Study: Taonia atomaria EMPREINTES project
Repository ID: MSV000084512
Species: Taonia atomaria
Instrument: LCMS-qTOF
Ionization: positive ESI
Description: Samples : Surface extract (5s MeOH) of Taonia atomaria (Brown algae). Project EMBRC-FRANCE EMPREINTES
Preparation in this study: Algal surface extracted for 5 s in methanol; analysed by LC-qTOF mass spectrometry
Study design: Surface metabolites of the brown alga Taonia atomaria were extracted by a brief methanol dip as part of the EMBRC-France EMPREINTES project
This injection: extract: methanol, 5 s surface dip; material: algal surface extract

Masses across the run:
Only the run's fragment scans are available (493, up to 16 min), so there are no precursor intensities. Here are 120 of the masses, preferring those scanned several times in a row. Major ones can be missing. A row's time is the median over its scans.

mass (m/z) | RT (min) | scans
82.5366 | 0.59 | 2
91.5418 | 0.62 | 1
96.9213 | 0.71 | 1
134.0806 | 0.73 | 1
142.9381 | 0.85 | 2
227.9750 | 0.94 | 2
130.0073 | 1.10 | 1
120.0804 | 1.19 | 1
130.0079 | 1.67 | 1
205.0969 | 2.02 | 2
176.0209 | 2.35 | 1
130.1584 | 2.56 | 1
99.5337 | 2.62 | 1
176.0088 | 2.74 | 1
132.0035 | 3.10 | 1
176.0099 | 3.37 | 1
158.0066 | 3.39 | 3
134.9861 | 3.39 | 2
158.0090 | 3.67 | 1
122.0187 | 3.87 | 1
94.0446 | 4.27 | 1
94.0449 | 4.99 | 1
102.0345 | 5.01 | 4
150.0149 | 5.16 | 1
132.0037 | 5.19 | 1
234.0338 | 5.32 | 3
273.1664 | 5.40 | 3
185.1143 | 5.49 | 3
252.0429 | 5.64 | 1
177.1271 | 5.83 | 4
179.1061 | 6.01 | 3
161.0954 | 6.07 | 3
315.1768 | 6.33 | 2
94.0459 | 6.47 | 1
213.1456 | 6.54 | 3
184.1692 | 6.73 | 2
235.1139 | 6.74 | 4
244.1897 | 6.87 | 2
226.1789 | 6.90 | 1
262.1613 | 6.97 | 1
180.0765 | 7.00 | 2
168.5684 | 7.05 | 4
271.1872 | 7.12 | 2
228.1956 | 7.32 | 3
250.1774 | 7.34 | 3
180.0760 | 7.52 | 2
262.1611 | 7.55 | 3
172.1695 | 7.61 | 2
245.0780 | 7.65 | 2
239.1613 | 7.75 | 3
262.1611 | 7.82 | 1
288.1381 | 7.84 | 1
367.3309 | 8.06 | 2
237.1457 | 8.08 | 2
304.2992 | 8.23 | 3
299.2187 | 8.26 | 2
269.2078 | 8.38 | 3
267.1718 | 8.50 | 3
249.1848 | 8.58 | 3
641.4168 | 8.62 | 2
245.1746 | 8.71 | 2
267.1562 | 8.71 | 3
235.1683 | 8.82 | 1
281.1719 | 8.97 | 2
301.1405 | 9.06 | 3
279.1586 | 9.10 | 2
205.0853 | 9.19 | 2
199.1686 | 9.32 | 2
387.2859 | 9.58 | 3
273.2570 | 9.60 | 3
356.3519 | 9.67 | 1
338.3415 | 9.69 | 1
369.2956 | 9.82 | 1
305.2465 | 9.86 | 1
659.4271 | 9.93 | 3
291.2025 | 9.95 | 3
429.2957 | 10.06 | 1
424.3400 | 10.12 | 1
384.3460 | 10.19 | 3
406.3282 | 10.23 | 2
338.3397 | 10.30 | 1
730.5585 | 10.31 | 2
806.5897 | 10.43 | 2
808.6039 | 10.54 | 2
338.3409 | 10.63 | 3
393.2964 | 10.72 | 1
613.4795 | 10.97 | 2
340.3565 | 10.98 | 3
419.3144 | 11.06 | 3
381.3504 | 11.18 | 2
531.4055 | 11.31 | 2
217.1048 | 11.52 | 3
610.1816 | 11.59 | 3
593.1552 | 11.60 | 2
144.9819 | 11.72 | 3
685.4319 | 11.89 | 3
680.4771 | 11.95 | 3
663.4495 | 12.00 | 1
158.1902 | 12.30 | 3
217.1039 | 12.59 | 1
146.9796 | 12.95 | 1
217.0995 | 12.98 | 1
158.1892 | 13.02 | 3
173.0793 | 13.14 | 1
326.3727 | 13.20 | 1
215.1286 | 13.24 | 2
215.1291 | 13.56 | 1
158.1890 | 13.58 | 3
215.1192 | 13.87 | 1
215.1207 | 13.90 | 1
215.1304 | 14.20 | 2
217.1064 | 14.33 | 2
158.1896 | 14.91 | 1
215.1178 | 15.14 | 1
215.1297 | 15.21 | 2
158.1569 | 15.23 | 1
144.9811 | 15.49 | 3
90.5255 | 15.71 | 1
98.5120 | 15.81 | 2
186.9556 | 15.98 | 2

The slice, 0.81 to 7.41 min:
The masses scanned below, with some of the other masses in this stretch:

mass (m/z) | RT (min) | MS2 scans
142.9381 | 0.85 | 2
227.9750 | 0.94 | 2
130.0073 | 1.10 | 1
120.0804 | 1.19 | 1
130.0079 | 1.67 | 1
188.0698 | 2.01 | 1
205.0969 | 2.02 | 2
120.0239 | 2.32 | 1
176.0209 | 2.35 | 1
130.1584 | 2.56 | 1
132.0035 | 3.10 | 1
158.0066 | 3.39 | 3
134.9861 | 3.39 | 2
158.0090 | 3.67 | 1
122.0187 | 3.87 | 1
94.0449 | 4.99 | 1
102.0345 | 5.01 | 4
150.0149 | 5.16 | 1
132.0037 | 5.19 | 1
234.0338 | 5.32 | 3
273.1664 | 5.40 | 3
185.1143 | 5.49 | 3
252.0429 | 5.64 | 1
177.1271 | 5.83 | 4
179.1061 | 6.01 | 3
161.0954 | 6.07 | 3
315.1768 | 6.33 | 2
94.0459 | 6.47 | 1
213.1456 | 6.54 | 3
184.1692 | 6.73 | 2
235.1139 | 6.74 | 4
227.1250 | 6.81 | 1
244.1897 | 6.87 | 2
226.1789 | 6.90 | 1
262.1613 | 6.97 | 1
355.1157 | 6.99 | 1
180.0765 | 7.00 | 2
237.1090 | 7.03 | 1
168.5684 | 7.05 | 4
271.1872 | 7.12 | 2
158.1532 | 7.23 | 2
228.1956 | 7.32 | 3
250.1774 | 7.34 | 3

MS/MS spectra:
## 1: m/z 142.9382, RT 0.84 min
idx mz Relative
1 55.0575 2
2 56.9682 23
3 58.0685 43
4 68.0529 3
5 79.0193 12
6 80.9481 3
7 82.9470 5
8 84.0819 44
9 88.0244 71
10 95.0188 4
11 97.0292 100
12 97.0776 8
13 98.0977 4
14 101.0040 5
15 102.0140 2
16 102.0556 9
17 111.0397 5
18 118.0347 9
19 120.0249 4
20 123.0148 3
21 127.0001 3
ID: Formula: undetermined. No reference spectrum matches.

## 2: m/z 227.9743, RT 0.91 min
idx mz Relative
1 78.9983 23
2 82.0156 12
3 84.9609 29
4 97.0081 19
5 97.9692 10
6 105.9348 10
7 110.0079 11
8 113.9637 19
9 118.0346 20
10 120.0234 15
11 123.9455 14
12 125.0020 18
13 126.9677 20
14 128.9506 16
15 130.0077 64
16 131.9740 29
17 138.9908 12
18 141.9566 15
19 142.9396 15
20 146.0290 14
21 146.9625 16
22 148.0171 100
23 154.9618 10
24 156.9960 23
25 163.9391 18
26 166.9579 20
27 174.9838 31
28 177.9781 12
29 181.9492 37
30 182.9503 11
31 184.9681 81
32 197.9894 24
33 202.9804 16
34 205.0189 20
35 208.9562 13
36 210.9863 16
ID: Likely inorganic or metal-containing ion. A better scan would help confirm this. (p = 0.78)

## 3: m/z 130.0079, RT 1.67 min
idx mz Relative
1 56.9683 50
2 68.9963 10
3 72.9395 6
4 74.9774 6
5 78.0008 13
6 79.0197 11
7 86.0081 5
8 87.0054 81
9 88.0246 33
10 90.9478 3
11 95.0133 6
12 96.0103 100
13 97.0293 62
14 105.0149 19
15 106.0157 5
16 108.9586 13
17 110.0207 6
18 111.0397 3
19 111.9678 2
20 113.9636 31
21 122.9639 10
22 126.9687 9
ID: Small ions: 97.0293 C5H5O2+. Formula: undetermined. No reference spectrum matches.

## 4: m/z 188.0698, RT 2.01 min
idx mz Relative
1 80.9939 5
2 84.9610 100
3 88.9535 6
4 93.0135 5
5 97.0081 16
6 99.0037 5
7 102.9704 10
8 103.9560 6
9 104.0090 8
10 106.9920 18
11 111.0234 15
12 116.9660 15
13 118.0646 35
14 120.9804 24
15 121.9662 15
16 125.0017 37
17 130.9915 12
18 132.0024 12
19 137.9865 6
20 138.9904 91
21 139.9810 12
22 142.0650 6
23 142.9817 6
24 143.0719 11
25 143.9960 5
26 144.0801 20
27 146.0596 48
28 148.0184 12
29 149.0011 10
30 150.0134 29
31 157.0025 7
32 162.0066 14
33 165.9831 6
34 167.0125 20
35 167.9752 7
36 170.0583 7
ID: Tentative composition C11H10NO2+. Some main peaks are unassigned, so the spectrum may be mixed.

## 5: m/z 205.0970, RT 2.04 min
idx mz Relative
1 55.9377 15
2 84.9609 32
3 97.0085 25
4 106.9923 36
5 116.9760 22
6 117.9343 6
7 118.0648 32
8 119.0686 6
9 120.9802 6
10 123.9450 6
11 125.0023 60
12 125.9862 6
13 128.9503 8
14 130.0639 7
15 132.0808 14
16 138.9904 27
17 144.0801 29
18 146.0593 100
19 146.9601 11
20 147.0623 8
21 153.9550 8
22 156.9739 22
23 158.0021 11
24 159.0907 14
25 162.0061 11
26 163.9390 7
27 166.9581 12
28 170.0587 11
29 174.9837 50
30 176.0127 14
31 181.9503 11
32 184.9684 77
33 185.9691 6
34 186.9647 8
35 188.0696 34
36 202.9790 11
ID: [M+H]+ of C11H12N2O2; probably Tryptophan, NC(Cc1c[nH]c2ccccc12)C(=O)O or a near isomer. Some main peaks are unassigned, so the spectrum may be mixed.

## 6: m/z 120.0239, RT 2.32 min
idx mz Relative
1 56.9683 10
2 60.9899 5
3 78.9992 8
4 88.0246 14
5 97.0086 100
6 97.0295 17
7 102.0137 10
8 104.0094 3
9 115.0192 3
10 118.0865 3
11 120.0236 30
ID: Mass differences fit H2O to 102.0137. Formula: undetermined. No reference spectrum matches.

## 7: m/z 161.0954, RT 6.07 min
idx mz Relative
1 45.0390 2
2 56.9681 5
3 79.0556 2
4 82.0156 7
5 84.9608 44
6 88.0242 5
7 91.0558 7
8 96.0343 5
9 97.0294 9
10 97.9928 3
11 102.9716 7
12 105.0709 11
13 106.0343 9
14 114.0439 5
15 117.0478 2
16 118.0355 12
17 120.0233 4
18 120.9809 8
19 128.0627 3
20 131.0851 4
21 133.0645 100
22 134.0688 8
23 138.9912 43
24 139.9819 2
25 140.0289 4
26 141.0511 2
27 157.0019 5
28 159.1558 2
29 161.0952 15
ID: Tentative composition C11H13O+. (p = 0.81).
Peak formulas, by exact mass:
161.0952: precursor
133.0645: C9H9O+
105.0709: C8H9+

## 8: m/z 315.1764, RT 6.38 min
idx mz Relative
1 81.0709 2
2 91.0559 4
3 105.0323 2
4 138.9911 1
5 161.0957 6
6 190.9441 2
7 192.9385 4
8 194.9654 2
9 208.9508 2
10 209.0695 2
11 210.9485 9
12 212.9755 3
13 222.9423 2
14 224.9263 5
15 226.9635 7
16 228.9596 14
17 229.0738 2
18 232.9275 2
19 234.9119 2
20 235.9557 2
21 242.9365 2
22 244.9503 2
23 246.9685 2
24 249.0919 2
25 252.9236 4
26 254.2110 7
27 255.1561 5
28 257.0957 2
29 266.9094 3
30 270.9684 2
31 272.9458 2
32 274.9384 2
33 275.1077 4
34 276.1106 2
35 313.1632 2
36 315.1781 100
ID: Likely formula C14H28O6 ([M+Na]+, ion C14H28NaO6+).

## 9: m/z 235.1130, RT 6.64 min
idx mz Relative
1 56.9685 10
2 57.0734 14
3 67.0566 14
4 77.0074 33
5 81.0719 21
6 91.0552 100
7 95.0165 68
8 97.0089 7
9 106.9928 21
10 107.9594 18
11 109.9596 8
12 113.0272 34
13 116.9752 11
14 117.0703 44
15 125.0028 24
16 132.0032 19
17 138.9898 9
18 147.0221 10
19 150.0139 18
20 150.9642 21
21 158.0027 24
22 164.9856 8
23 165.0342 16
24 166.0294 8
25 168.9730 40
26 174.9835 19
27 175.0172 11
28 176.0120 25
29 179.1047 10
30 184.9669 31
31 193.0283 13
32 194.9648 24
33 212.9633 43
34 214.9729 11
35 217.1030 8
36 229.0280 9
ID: Tentative composition C14H19OS+. Some main peaks are unassigned, so the spectrum may be mixed.

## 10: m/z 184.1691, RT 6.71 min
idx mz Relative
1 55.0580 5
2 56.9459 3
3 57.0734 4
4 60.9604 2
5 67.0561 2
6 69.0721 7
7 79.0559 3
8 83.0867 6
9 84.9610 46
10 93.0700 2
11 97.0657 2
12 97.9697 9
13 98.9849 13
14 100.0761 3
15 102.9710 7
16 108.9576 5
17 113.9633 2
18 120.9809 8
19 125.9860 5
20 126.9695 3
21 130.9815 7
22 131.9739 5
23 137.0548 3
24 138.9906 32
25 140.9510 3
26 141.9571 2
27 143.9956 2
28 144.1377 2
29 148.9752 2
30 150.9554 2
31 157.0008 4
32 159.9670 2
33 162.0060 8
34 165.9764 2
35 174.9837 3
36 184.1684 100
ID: Tentative composition C11H22NO+.

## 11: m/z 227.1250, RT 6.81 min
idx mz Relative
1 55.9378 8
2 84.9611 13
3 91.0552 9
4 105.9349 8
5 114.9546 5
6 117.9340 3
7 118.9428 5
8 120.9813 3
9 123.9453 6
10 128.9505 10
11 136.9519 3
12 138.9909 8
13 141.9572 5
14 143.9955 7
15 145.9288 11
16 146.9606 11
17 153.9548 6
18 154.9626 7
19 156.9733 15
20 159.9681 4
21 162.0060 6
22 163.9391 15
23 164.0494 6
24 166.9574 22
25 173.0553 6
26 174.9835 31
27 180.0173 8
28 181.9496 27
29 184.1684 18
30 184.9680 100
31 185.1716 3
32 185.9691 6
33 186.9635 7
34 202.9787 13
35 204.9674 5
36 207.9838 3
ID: Tentative composition C10H20NaO4+. Some main peaks are unassigned, so the spectrum may be mixed.

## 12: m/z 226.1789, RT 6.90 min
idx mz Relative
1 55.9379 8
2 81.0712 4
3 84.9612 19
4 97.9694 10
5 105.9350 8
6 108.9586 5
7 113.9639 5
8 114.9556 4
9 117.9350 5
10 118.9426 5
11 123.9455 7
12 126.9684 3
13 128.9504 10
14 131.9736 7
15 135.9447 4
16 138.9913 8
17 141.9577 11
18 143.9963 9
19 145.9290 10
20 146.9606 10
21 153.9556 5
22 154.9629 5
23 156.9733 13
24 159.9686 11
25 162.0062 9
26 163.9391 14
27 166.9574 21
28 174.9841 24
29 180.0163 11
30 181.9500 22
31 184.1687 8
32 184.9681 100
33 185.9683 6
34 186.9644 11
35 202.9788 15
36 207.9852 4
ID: Tentative composition C13H24NO2+. This ion alone may not settle the call. Some main peaks are unassigned, so the spectrum may be mixed.

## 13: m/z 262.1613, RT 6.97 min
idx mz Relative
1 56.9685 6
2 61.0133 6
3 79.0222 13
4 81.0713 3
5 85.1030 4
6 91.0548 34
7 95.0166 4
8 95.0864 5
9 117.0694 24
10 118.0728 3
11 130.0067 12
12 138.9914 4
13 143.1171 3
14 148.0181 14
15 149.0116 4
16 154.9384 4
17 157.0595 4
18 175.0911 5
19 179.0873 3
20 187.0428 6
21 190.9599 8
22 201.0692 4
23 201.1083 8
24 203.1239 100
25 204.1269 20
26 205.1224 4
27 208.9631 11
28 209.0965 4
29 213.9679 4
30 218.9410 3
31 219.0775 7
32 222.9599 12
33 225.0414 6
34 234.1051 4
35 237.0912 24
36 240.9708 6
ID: Small ions: 95.0864 C7H11+, 91.0548 C7H7+. Commonly read as 91.0548 (benzyl or tropylium), though other structures fit. Formula: undetermined. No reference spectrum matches.

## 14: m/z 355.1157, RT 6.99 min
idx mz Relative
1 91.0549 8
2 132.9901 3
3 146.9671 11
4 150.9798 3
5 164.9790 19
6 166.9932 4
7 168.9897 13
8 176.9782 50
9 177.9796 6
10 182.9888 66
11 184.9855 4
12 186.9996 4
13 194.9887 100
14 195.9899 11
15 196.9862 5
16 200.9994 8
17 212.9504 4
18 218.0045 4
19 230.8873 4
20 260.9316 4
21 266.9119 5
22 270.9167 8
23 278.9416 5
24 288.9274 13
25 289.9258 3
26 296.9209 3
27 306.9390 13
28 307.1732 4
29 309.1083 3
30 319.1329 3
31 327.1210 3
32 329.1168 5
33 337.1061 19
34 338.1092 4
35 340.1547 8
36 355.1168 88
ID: Likely formula C18H20O6 ([M+Na]+, ion C18H20NaO6+). (p = 0.70).
Peak formulas, by exact mass:
355.1168: precursor
337.1061: C18H18NaO5+
194.9887: C6H4NaO6+
182.9888: C5H4NaO6+
91.0549: C7H7+

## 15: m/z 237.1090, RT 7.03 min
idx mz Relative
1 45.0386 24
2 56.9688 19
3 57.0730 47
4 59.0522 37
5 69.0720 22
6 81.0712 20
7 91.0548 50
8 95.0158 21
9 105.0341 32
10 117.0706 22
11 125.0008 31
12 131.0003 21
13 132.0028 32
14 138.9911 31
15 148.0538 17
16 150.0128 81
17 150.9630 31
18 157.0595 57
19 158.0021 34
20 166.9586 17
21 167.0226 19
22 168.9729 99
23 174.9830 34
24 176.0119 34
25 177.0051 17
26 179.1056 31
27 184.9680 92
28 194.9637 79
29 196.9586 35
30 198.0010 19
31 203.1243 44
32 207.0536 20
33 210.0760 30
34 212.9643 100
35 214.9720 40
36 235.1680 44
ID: Small ions: 81.0712 C6H9+. Formula: undetermined. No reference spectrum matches.

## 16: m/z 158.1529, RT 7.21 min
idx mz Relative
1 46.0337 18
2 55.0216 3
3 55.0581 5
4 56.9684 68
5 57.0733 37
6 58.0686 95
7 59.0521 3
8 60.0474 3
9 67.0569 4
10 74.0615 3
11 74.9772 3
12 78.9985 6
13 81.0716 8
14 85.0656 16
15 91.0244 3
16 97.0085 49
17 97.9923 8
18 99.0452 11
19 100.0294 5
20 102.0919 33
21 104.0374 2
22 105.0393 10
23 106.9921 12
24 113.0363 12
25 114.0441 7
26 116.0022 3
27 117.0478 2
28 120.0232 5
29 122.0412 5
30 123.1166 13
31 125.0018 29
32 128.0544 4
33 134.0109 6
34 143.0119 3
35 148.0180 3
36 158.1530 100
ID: Composition C9H20NO+; not identified further. A better scan would help confirm this. Some main peaks are unassigned, so the spectrum may be mixed.

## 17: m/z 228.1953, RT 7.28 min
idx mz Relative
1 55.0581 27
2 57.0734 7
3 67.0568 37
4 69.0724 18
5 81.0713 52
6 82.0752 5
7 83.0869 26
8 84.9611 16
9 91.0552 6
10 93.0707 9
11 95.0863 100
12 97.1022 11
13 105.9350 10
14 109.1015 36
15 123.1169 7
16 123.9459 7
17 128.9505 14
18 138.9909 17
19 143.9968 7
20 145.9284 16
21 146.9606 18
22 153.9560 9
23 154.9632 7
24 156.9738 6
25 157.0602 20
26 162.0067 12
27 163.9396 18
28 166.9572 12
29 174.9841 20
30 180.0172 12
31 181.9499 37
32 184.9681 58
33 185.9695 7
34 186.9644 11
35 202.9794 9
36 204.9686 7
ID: Composition C13H26NO2+; not identified further. A better scan would help confirm this. Some main peaks are unassigned, so the spectrum may be mixed.

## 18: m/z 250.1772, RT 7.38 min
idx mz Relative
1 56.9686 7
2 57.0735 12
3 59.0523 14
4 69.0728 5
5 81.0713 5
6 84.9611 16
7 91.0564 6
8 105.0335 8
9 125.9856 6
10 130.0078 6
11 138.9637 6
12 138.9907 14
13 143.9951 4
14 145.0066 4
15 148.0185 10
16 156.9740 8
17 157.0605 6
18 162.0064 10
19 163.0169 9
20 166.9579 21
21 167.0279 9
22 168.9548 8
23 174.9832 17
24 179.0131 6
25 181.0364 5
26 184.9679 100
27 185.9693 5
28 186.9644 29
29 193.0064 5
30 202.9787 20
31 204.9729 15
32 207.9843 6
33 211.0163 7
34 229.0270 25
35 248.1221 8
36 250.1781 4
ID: Tentative composition C13H25NNaO2+. This ion alone may not settle the call. Some main peaks are unassigned, so the spectrum may be mixed.

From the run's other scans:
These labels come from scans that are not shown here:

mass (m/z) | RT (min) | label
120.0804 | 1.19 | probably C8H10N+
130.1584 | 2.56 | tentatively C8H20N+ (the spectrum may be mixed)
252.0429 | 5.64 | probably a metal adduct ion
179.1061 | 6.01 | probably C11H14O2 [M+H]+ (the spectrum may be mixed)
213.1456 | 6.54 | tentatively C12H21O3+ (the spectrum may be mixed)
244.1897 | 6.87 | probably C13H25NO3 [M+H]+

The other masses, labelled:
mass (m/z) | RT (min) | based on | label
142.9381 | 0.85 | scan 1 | unassigned
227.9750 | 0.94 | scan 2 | probably an inorganic or metal-containing ion
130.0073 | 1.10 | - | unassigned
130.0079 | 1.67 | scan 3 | unassigned
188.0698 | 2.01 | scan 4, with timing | probably [M+H-NH3]+ of the molecule that gives 205.0969 (likely Tryptophan or an isomer)
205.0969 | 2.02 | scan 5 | likely Tryptophan or an isomer, C11H12N2O2 [M+H]+ (the spectrum may be mixed)
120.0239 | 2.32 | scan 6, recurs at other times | unassigned (perhaps background, or a peak's tail)
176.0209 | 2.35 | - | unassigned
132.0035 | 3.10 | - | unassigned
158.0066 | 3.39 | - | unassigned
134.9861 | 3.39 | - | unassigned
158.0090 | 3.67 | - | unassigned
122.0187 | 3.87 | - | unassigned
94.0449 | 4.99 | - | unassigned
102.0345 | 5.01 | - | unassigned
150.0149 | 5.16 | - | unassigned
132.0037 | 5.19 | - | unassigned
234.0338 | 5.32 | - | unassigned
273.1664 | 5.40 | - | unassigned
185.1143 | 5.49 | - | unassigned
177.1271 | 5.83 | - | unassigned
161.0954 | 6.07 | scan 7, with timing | probably [M+H-H2O]+ of the molecule that gives 179.1061 (C11H14O2)
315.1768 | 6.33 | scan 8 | probably C14H28O6 [M+Na]+
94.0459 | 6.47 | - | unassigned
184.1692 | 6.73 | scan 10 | tentatively C11H22NO+
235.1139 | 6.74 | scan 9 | tentatively C14H19OS+ (the spectrum may be mixed)
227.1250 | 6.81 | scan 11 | tentatively C10H20NaO4+ (the spectrum may be mixed)
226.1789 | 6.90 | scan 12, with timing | probably [M+H-H2O]+ of the molecule that gives 244.1897 (C13H25NO3)
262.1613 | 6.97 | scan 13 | unassigned
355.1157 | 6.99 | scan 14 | probably C18H20O6 [M+Na]+
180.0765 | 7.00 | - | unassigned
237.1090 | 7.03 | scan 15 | unassigned
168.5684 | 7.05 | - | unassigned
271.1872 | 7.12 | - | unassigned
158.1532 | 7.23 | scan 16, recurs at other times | probably C9H20NO+ (the spectrum may be mixed) (perhaps background, or a peak's tail)
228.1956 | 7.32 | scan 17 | probably C13H26NO2+ (the spectrum may be mixed)
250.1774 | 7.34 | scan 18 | tentatively C13H25NNaO2+ (the spectrum may be mixed)

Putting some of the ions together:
- At 2.02 min, 2 masses probably come from one molecule, likely Tryptophan or an isomer (C11H12N2O2): 205.0969 [M+H]+ and 188.0698 [M+H-NH3]+.
- At 6.01 min, 2 masses probably come from one molecule, C11H14O2: 179.1061 [M+H]+ and 161.0954 [M+H-H2O]+.
- At 6.87 min, 2 masses probably come from one molecule, C13H25NO3: 244.1897 [M+H]+ and 226.1789 [M+H-H2O]+.